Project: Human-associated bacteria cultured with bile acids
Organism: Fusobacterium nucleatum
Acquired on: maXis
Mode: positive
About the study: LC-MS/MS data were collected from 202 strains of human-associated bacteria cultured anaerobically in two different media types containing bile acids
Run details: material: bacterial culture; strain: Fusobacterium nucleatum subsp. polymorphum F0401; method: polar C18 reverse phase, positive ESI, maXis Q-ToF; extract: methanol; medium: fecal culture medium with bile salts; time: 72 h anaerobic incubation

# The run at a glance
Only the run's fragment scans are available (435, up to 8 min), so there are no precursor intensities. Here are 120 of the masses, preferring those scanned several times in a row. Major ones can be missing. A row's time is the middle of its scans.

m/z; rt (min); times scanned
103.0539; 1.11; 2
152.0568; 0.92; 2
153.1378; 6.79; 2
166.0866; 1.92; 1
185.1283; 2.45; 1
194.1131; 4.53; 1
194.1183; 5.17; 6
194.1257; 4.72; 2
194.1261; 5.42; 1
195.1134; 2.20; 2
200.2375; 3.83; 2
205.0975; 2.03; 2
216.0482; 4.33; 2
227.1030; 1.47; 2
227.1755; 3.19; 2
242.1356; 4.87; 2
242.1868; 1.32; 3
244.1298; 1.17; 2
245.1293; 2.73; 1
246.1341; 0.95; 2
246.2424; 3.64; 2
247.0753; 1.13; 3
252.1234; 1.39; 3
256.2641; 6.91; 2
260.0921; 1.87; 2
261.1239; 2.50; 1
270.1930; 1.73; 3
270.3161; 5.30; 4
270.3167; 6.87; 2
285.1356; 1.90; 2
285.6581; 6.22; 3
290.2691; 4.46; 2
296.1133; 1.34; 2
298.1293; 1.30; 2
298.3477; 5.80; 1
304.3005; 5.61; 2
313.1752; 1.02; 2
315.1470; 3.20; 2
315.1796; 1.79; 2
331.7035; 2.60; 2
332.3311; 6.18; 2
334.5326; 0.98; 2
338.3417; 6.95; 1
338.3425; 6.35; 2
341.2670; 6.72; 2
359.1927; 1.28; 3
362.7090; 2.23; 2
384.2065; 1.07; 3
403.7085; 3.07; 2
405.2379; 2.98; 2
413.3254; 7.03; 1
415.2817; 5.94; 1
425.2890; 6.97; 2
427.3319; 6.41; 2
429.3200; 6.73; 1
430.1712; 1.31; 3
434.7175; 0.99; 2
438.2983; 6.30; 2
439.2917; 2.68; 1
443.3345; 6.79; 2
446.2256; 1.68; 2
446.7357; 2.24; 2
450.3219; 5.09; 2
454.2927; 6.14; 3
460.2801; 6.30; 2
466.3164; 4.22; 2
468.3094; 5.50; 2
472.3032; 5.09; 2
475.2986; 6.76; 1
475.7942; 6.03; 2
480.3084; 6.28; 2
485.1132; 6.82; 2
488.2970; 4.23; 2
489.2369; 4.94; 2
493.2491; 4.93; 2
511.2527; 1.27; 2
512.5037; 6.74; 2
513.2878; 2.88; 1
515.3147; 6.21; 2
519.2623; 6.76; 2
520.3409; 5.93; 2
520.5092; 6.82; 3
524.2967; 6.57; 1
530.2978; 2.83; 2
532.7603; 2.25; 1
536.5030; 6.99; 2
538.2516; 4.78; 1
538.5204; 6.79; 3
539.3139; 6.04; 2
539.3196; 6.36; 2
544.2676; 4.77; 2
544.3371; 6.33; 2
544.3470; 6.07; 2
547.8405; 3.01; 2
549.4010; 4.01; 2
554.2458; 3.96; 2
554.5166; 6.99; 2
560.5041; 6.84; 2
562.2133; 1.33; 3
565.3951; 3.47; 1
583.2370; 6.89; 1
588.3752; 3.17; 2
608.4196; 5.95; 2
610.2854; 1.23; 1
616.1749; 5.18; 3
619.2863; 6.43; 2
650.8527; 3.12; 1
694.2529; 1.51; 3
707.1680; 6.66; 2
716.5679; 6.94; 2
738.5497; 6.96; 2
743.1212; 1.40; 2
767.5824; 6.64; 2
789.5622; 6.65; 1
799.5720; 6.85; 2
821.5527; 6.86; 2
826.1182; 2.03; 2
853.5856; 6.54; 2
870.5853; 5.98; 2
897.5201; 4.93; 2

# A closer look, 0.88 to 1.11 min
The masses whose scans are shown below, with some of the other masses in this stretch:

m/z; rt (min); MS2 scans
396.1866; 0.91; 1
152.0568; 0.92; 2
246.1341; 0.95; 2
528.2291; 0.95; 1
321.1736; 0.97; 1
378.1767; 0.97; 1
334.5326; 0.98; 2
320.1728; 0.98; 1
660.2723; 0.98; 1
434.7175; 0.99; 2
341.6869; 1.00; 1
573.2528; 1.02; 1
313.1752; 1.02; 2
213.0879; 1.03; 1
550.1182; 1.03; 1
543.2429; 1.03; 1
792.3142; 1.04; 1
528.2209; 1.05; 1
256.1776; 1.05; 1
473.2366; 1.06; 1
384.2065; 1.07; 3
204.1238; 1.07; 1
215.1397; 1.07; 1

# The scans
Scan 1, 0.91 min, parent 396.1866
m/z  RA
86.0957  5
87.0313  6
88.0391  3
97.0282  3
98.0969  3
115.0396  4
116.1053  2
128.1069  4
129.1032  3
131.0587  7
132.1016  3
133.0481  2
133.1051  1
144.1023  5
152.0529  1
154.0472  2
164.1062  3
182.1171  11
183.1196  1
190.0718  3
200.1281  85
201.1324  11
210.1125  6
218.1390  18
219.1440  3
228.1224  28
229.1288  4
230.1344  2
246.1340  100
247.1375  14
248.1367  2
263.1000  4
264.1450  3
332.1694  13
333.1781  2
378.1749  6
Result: Ion C16H30NO10+, likely [M+H]+ of C16H29NO10; structure open. Confidence 0.81.
Assigned peaks:
378.1749 C16H28NO9+
332.1694 C15H26NO7+
246.1340 C11H20NO5+
228.1224 C11H18NO4+
218.1390 C10H20NO4+
210.1125 C11H16NO3+
200.1281 C10H18NO3+
182.1171 C10H16NO2+
144.1023 C7H14NO2+
86.0957 C5H12N+

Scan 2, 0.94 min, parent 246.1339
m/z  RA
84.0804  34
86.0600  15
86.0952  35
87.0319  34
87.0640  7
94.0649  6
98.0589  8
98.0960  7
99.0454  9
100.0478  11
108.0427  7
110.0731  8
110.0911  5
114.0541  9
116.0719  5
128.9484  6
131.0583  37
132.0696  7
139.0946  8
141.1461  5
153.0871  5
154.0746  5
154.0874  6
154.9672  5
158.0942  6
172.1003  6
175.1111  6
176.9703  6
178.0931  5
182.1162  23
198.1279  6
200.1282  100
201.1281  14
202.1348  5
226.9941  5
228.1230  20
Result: Ion C11H20NO5+, likely [M+H]+ of C11H19NO5; structure open. Confidence 0.75. Likely class: Carboxylic acids and derivatives.
Assigned peaks:
228.1230 C11H18NO4+
200.1282 C10H18NO3+
182.1162 C10H16NO2+
114.0541 C5H8NO2+
98.0960 C6H12N+
98.0589 C5H8NO+
94.0649 C6H8N+
86.0600 C4H8NO+
84.0804 C5H10N+

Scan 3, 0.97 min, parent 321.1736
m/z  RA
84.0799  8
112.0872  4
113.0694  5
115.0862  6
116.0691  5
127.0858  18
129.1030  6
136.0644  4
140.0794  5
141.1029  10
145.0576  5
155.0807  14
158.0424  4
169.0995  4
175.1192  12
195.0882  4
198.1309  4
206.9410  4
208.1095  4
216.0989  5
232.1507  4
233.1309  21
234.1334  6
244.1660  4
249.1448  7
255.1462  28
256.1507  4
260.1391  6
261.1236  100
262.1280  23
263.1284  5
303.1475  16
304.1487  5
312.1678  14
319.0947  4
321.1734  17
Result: By mass alone: 141.1029 C7H13N2O+, 115.0862 C5H11N2O+, 84.0799 C5H10N+.

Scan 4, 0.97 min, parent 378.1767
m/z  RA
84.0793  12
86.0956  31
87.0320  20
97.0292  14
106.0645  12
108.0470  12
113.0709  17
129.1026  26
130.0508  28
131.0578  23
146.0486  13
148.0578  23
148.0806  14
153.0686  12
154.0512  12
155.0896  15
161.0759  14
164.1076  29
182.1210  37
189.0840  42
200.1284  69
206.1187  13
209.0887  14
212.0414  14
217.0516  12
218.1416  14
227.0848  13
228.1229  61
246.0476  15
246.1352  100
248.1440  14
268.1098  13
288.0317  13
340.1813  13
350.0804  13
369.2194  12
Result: Appears at about the same time as scan 1, and the two masses fit one molecule, C16H29NO10, as [M+H]+ there and [M+H-H2O]+ here. That would make the ion C16H28NO9+.

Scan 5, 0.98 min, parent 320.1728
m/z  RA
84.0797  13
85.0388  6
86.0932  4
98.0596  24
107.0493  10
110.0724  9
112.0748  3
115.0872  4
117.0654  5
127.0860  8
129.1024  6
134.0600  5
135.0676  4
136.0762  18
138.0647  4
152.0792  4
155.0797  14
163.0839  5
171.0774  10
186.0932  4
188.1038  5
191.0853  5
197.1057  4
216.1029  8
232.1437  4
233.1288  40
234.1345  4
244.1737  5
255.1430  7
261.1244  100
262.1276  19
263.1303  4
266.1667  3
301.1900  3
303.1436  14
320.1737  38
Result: Tentatively N=C(N)NCCCC1NC(=O)C(Cc2ccc(O)cc2)NC1=O or a related isomer (C15H21N5O3, [M+H]+). Confidence 0.63.
Assigned peaks:
320.1737 C15H22N5O3+ (precursor)
303.1436 C15H19N4O3+
261.1244 C14H17N2O3+
255.1430 C11H19N4O3+
233.1288 C13H17N2O2+
155.0797 C5H9N5O+•
136.0762 C8H10NO+
134.0600 C8H8NO+
129.1024 C6H13N2O+
127.0860 C6H11N2O+
117.0654 C4H9N2O2+
107.0493 C7H7O+
98.0596 C5H8NO+
85.0388 C3H5N2O+
84.0797 C5H10N+

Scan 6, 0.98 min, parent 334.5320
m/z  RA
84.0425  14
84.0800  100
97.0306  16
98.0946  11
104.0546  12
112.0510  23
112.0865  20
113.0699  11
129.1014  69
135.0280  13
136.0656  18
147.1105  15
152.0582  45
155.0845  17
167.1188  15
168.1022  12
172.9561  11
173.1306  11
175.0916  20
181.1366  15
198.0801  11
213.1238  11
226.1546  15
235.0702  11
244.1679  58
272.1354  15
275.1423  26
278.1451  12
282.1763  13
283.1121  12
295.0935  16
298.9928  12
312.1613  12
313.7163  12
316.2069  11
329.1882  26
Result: By mass alone: 113.0699 C5H9N2O+, 112.0865 C5H10N3+, 84.0800 C5H10N+.

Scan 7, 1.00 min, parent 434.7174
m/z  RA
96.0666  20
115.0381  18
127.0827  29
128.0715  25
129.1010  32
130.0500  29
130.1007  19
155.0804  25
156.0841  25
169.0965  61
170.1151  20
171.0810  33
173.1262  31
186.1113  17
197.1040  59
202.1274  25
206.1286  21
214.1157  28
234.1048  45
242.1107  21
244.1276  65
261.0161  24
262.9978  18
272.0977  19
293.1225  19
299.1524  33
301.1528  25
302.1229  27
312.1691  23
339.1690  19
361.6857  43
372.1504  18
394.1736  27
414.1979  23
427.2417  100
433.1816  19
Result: By mass alone: 130.0500 C5H8NO3+, 115.0381 C5H7O3+.

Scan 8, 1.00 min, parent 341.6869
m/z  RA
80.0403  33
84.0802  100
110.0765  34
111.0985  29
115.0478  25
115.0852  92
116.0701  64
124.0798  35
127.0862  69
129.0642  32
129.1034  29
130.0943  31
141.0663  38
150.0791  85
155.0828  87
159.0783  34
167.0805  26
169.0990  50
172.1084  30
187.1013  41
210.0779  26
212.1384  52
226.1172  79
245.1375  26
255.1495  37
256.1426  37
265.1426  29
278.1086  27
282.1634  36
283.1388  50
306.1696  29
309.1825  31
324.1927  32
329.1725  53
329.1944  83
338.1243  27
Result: By mass alone: 116.0701 C5H10NO2+, 84.0802 C5H10N+.

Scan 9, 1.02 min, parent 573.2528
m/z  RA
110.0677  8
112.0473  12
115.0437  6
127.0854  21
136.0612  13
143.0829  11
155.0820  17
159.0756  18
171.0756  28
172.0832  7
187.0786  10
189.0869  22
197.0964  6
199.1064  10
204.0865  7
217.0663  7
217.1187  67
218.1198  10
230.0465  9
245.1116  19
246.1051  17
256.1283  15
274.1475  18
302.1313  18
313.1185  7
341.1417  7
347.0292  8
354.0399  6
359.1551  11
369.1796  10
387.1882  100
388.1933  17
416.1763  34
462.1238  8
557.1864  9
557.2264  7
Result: Ion C23H37N6O11+, likely [M+H]+ of C23H36N6O11; structure open. Confidence 0.91. Likely class: Carboxylic acids and derivatives. This scan alone may not settle the call.
Assigned peaks:
416.1763 C16H26N5O8+
369.1796 C21H25N2O4+
274.1475 C19H18N2+•
256.1283 C11H18N3O4+
245.1116 C10H17N2O5+
199.1064 C9H15N2O3+
197.0964 C14H13O+
172.0832 C5H10N5O2+
171.0756 C7H11N2O3+
159.0756 C6H11N2O3+
155.0820 C7H11N2O2+
136.0612 C5H6N5+
Candidates for C23H36N6O11 [M+H]+, with the chance of each:
CC(O)C(NC(=O)C1CCCN1C(=O)CNC(=O)C1CC(O)CN1C(=O)C(CCC(=O)O)NC(=O)CN)C(=O)O (in silico) (0.15)
something else (0.85)

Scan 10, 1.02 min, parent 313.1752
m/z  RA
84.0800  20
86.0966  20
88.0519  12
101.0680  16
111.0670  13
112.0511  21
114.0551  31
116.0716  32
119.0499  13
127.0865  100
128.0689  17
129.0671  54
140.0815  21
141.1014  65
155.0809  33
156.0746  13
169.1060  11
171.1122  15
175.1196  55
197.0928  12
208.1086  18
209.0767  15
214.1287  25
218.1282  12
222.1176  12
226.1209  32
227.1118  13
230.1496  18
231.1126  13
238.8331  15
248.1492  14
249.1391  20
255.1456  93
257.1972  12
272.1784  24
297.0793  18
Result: By mass alone: 127.0865 C6H11N2O+, 114.0551 C5H8NO2+, 86.0966 C5H12N+, 84.0800 C5H10N+. Candidate ion formulas, none certain: C15H25N2O5+, score 0.14.

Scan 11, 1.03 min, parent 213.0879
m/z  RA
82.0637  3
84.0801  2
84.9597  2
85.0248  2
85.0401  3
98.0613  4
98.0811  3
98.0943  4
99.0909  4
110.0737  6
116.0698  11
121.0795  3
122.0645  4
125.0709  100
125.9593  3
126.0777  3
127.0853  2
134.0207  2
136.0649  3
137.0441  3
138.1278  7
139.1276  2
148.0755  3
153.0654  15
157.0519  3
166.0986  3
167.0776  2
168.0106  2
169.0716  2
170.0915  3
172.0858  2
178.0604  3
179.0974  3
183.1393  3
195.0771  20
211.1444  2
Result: Tentatively O=C(O)CC1NC(=O)C2CCCN2C1=O or a related isomer (C9H12N2O4, [M+H]+). Confidence 0.50. Likely class: Carboxylic acids and derivatives.
Assigned peaks:
195.0771 C9H11N2O3+
153.0654 C7H9N2O2+
125.0709 C6H9N2O+
116.0698 C5H10NO2+

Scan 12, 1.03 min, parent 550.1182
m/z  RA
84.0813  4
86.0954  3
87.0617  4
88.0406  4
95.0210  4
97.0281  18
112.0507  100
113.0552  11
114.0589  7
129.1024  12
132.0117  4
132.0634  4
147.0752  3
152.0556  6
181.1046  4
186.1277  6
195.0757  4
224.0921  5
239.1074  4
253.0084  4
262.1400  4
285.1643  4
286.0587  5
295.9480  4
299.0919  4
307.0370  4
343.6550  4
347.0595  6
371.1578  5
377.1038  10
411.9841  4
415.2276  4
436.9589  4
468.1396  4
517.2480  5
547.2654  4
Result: Best ion formula, uncertain: C18H25N5O13P+. Confidence 0.56.
Assigned peaks:
286.0587 C10H13N3O5P+
195.0757 C9H11N2O3+
186.1277 C13H16N+
129.1024 C6H13N2O+
112.0507 C4H6N3O+
97.0281 C5H5O2+
84.0813 C5H10N+
Candidates for C18H24N5O13P [M+H]+, with the chance of each:
Nc1ccn(C2OC(CO)C(OP(=O)(O)OCC3OC(n4ccc(=O)[nH]c4=O)C(O)C3O)C2O)c(=O)n1 (0.32)
Nc1ccn(C2OC(COP(=O)(O)OC3C(CO)OC(n4ccc(=O)[nH]c4=O)C3O)C(O)C2O)c(=O)n1 (0.13)
Nc1ccn(C2OC(COP(=O)(O)OC3C(O)C(CO)OC3n3ccc(=O)[nH]c3=O)C(O)C2O)c(=O)n1 (0.04)
something else (0.51)

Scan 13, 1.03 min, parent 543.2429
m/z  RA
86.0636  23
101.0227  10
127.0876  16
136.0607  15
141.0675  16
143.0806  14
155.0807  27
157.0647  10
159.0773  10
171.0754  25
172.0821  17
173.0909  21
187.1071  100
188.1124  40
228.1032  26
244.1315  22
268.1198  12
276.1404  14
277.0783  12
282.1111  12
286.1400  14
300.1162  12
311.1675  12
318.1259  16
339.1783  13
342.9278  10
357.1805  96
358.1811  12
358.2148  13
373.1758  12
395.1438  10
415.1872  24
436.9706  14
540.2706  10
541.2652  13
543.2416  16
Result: Ion C22H35N6O10+, likely [M+H]+ of C22H34N6O10; structure open. This scan alone may not settle the call. Confidence 0.81.
Assigned peaks:
543.2416 C22H35N6O10+ (precursor)
373.1758 C20H25N2O5+
357.1805 C20H25N2O4+
318.1259 C7H20N5O9+
286.1400 C12H20N3O5+
282.1111 C17H16NO3+
277.0783 C8H13N4O7+
268.1198 C14H14N5O+
187.1071 C8H15N2O3+
173.0909 C7H13N2O3+
172.0821 C5H10N5O2+
171.0754 C7H11N2O3+
157.0647 C11H9O+
155.0807 C7H11N2O2+
143.0806 C6H11N2O2+
101.0227 C4H5O3+

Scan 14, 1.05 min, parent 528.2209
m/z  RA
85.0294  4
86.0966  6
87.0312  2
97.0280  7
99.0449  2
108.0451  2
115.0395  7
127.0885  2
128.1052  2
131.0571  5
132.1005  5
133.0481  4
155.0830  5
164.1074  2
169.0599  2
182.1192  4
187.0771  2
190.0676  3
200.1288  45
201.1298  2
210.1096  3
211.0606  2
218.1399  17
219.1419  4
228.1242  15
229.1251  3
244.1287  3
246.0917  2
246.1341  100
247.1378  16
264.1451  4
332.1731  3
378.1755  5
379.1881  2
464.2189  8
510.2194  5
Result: By mass alone: 115.0395 C5H7O3+, 86.0966 C5H12N+.

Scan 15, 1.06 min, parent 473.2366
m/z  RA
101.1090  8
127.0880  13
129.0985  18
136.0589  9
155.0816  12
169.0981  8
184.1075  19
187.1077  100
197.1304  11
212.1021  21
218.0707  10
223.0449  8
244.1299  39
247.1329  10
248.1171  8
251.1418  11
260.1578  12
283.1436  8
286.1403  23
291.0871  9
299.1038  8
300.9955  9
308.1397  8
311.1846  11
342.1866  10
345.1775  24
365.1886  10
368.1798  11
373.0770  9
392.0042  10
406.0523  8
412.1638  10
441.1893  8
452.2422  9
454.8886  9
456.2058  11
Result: Best ion formula, uncertain: C19H33N6O8+. The call may need more than this one scan. Confidence 0.50.
Assigned peaks:
456.2058 C19H30N5O8+
368.1798 C17H26N3O6+
342.1866 C12H28N3O8+
308.1397 C18H18N3O2+
299.1038 C16H15N2O4+
283.1436 C17H19N2O2+
248.1171 C16H14N3+
247.1329 C15H19O3+
218.0707 C14H8N3+
212.1021 C9H14N3O3+
187.1077 C8H15N2O3+
184.1075 C8H14N3O2+
155.0816 C7H11N2O2+

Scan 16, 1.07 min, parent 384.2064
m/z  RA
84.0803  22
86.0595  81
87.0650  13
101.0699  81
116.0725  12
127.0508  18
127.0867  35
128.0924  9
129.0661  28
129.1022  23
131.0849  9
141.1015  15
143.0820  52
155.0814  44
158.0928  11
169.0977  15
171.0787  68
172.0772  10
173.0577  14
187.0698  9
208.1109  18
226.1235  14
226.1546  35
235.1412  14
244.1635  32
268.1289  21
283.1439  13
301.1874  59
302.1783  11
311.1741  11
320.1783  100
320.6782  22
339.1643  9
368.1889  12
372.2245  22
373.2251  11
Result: By mass alone: 131.0849 C10H11+, 129.1022 C6H13N2O+, 127.0867 C6H11N2O+, 101.0699 C4H9N2O+, 86.0595 C4H8NO+, 84.0803 C5H10N+.

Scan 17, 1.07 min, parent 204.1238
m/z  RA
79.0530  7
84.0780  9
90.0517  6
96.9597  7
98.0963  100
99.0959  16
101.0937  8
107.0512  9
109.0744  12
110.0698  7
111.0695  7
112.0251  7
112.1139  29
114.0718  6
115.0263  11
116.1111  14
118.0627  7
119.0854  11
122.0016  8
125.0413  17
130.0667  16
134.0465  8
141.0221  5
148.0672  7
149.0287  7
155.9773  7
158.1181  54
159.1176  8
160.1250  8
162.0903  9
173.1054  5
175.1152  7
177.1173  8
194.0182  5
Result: Best ion formula, uncertain: C9H18NO4+. Confidence 0.87. Likely class: Carboxylic acids and derivatives.
Assigned peaks:
158.1181 C8H16NO2+
98.0963 C6H12N+

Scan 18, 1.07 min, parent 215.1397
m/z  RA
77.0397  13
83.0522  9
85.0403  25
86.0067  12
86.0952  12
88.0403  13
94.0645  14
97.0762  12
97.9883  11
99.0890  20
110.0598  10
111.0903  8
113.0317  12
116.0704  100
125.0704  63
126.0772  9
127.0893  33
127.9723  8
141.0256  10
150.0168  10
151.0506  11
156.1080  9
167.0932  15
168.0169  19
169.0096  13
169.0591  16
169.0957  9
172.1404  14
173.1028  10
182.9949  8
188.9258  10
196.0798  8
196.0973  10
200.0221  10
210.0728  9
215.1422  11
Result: Best ion formula, uncertain: C10H19N2O3+. Confidence 0.53.
Assigned peaks:
167.0932 C9H13NO2+•
125.0704 C6H9N2O+
116.0704 C5H10NO2+
110.0598 C6H8NO+
97.0762 C5H9N2+
94.0645 C6H8N+
86.0952 C5H12N+
85.0403 C3H5N2O+

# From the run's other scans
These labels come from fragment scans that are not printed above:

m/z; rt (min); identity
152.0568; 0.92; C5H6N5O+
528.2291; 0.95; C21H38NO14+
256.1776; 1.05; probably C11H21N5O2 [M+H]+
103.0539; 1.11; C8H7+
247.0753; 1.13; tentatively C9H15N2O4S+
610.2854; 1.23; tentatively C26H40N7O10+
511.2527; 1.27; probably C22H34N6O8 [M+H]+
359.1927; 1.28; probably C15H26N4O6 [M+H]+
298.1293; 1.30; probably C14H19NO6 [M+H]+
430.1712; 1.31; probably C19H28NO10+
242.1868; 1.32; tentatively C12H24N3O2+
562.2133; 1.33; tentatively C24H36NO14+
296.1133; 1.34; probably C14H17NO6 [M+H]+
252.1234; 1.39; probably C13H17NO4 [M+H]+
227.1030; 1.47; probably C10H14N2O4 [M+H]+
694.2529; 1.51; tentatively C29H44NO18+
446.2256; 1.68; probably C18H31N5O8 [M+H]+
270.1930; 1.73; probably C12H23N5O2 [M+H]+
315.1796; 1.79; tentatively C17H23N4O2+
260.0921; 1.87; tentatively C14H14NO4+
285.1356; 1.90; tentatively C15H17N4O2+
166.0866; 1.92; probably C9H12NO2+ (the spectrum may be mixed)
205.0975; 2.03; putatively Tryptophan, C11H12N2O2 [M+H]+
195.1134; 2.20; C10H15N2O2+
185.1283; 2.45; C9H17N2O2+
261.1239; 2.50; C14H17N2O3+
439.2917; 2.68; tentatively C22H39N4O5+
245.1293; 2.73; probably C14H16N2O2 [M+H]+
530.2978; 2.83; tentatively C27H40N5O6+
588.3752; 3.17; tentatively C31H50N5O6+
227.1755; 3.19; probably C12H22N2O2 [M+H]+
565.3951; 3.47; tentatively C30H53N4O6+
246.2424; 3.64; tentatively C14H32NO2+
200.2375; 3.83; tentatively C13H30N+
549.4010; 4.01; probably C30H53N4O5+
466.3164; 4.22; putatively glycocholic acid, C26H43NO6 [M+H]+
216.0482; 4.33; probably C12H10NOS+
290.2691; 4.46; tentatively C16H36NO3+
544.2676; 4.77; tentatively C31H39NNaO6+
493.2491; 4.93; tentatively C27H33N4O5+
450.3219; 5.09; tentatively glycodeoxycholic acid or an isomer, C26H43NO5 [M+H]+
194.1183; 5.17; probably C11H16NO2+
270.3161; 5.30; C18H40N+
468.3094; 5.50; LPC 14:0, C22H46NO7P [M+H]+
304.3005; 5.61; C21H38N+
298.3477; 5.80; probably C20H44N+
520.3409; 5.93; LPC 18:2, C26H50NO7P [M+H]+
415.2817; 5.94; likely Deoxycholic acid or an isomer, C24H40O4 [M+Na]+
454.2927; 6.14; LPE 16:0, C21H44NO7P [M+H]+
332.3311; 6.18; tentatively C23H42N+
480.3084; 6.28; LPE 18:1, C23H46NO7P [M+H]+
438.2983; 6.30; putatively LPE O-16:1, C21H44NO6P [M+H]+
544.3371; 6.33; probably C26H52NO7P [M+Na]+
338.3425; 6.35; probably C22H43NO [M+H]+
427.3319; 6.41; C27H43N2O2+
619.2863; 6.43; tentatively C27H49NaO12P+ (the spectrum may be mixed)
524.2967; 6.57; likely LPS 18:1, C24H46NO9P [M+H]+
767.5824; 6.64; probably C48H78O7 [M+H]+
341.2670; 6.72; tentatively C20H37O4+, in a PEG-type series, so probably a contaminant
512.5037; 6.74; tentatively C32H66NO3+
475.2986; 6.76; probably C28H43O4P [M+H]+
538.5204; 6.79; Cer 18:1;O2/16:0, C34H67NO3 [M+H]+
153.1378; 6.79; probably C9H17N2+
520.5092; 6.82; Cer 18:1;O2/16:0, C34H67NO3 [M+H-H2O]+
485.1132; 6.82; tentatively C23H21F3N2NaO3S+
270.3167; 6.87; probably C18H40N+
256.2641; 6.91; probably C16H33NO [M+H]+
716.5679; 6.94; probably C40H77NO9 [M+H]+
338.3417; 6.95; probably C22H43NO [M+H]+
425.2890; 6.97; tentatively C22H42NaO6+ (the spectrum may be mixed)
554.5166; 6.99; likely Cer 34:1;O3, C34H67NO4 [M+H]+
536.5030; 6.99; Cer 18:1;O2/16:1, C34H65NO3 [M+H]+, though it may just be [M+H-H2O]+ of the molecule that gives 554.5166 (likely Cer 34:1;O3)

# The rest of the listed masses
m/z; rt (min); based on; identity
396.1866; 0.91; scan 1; probably C16H29NO10 [M+H]+
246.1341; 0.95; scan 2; probably C11H19NO5 [M+H]+
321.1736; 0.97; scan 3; no label
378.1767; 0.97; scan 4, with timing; probably [M+H-H2O]+ of the molecule that gives 396.1866 (C16H29NO10)
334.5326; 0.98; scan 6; no label
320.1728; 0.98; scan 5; tentatively N=C(N)NCCCC1NC(=O)C(Cc2ccc(O)cc2)NC1=O or an isomer, C15H21N5O3 [M+H]+
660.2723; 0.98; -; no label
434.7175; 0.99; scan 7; no label
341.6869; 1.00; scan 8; no label
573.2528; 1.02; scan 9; probably C23H36N6O11 [M+H]+
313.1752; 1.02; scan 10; no label
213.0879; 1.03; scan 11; tentatively O=C(O)CC1NC(=O)C2CCCN2C1=O or an isomer, C9H12N2O4 [M+H]+
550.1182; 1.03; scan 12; tentatively C18H25N5O13P+
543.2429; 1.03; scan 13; probably C22H34N6O10 [M+H]+
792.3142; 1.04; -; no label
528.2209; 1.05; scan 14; no label
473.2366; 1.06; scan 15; tentatively C19H33N6O8+
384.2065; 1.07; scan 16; no label
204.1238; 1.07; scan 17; tentatively C9H18NO4+
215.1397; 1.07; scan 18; tentatively C10H19N2O3+
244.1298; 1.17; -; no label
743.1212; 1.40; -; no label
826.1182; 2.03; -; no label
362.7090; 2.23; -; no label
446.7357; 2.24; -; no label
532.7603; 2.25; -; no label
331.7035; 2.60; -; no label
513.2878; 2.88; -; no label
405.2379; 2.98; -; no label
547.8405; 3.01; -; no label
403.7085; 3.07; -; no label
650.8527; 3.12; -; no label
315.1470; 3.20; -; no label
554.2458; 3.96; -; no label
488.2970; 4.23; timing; probably [M+Na]+ of the molecule that gives 466.3164 (putatively glycocholic acid)
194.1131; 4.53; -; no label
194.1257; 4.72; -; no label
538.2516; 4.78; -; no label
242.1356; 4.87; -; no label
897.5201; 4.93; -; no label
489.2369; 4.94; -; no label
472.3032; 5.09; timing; probably [M+Na]+ of the molecule that gives 450.3219 (tentatively glycodeoxycholic acid or an isomer)
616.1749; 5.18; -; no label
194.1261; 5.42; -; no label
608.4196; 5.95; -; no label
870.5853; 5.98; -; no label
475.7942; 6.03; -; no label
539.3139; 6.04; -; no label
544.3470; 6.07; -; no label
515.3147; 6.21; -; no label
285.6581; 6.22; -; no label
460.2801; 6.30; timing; probably [M+Na]+ of the molecule that gives 438.2983 (putatively LPE O-16:1)
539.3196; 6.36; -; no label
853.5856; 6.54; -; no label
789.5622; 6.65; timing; probably [M+Na]+ of the molecule that gives 767.5824 (C48H78O7)
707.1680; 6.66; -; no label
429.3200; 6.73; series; likely a PEG-type polymer or detergent, in a series 44.026 Da apart in neutral mass
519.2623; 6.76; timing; probably [M+2Na-H]+ of the molecule that gives 475.2986 (C28H43O4P)
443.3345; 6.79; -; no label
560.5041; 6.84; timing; probably [M+Na]+ of the molecule that gives 538.5204 (Cer 18:1;O2/16:0)
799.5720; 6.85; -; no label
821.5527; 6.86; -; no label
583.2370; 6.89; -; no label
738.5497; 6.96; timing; probably [M+Na]+ of the molecule that gives 716.5679 (C40H77NO9)
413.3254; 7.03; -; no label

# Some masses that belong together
- At 0.91 min, 2 masses probably come from one molecule, C16H29NO10: 396.1866 [M+H]+ and 378.1767 [M+H-H2O]+.
- At 4.22 min, 2 masses probably come from one molecule, putatively glycocholic acid (C26H43NO6): 466.3164 [M+H]+ and 488.2970 [M+Na]+.
- At 5.09 min, 2 masses probably come from one molecule, tentatively glycodeoxycholic acid or an isomer (C26H43NO5): 450.3219 [M+H]+ and 472.3032 [M+Na]+.
- At 6.30 min, 2 masses probably come from one molecule, putatively LPE O-16:1 (C21H44NO6P): 438.2983 [M+H]+ and 460.2801 [M+Na]+.
- At 6.64 min, 2 masses probably come from one molecule, C48H78O7: 767.5824 [M+H]+ and 789.5622 [M+Na]+.
- At 6.76 min, 2 masses probably come from one molecule, C28H43O4P: 475.2986 [M+H]+ and 519.2623 [M+2Na-H]+.
- At 6.79 min, 2 masses probably come from one molecule, Cer 18:1;O2/16:0 (C34H67NO3): 538.5204 [M+H]+ and 560.5041 [M+Na]+.
- At 6.94 min, 2 masses probably come from one molecule, C40H77NO9: 716.5679 [M+H]+ and 738.5497 [M+Na]+.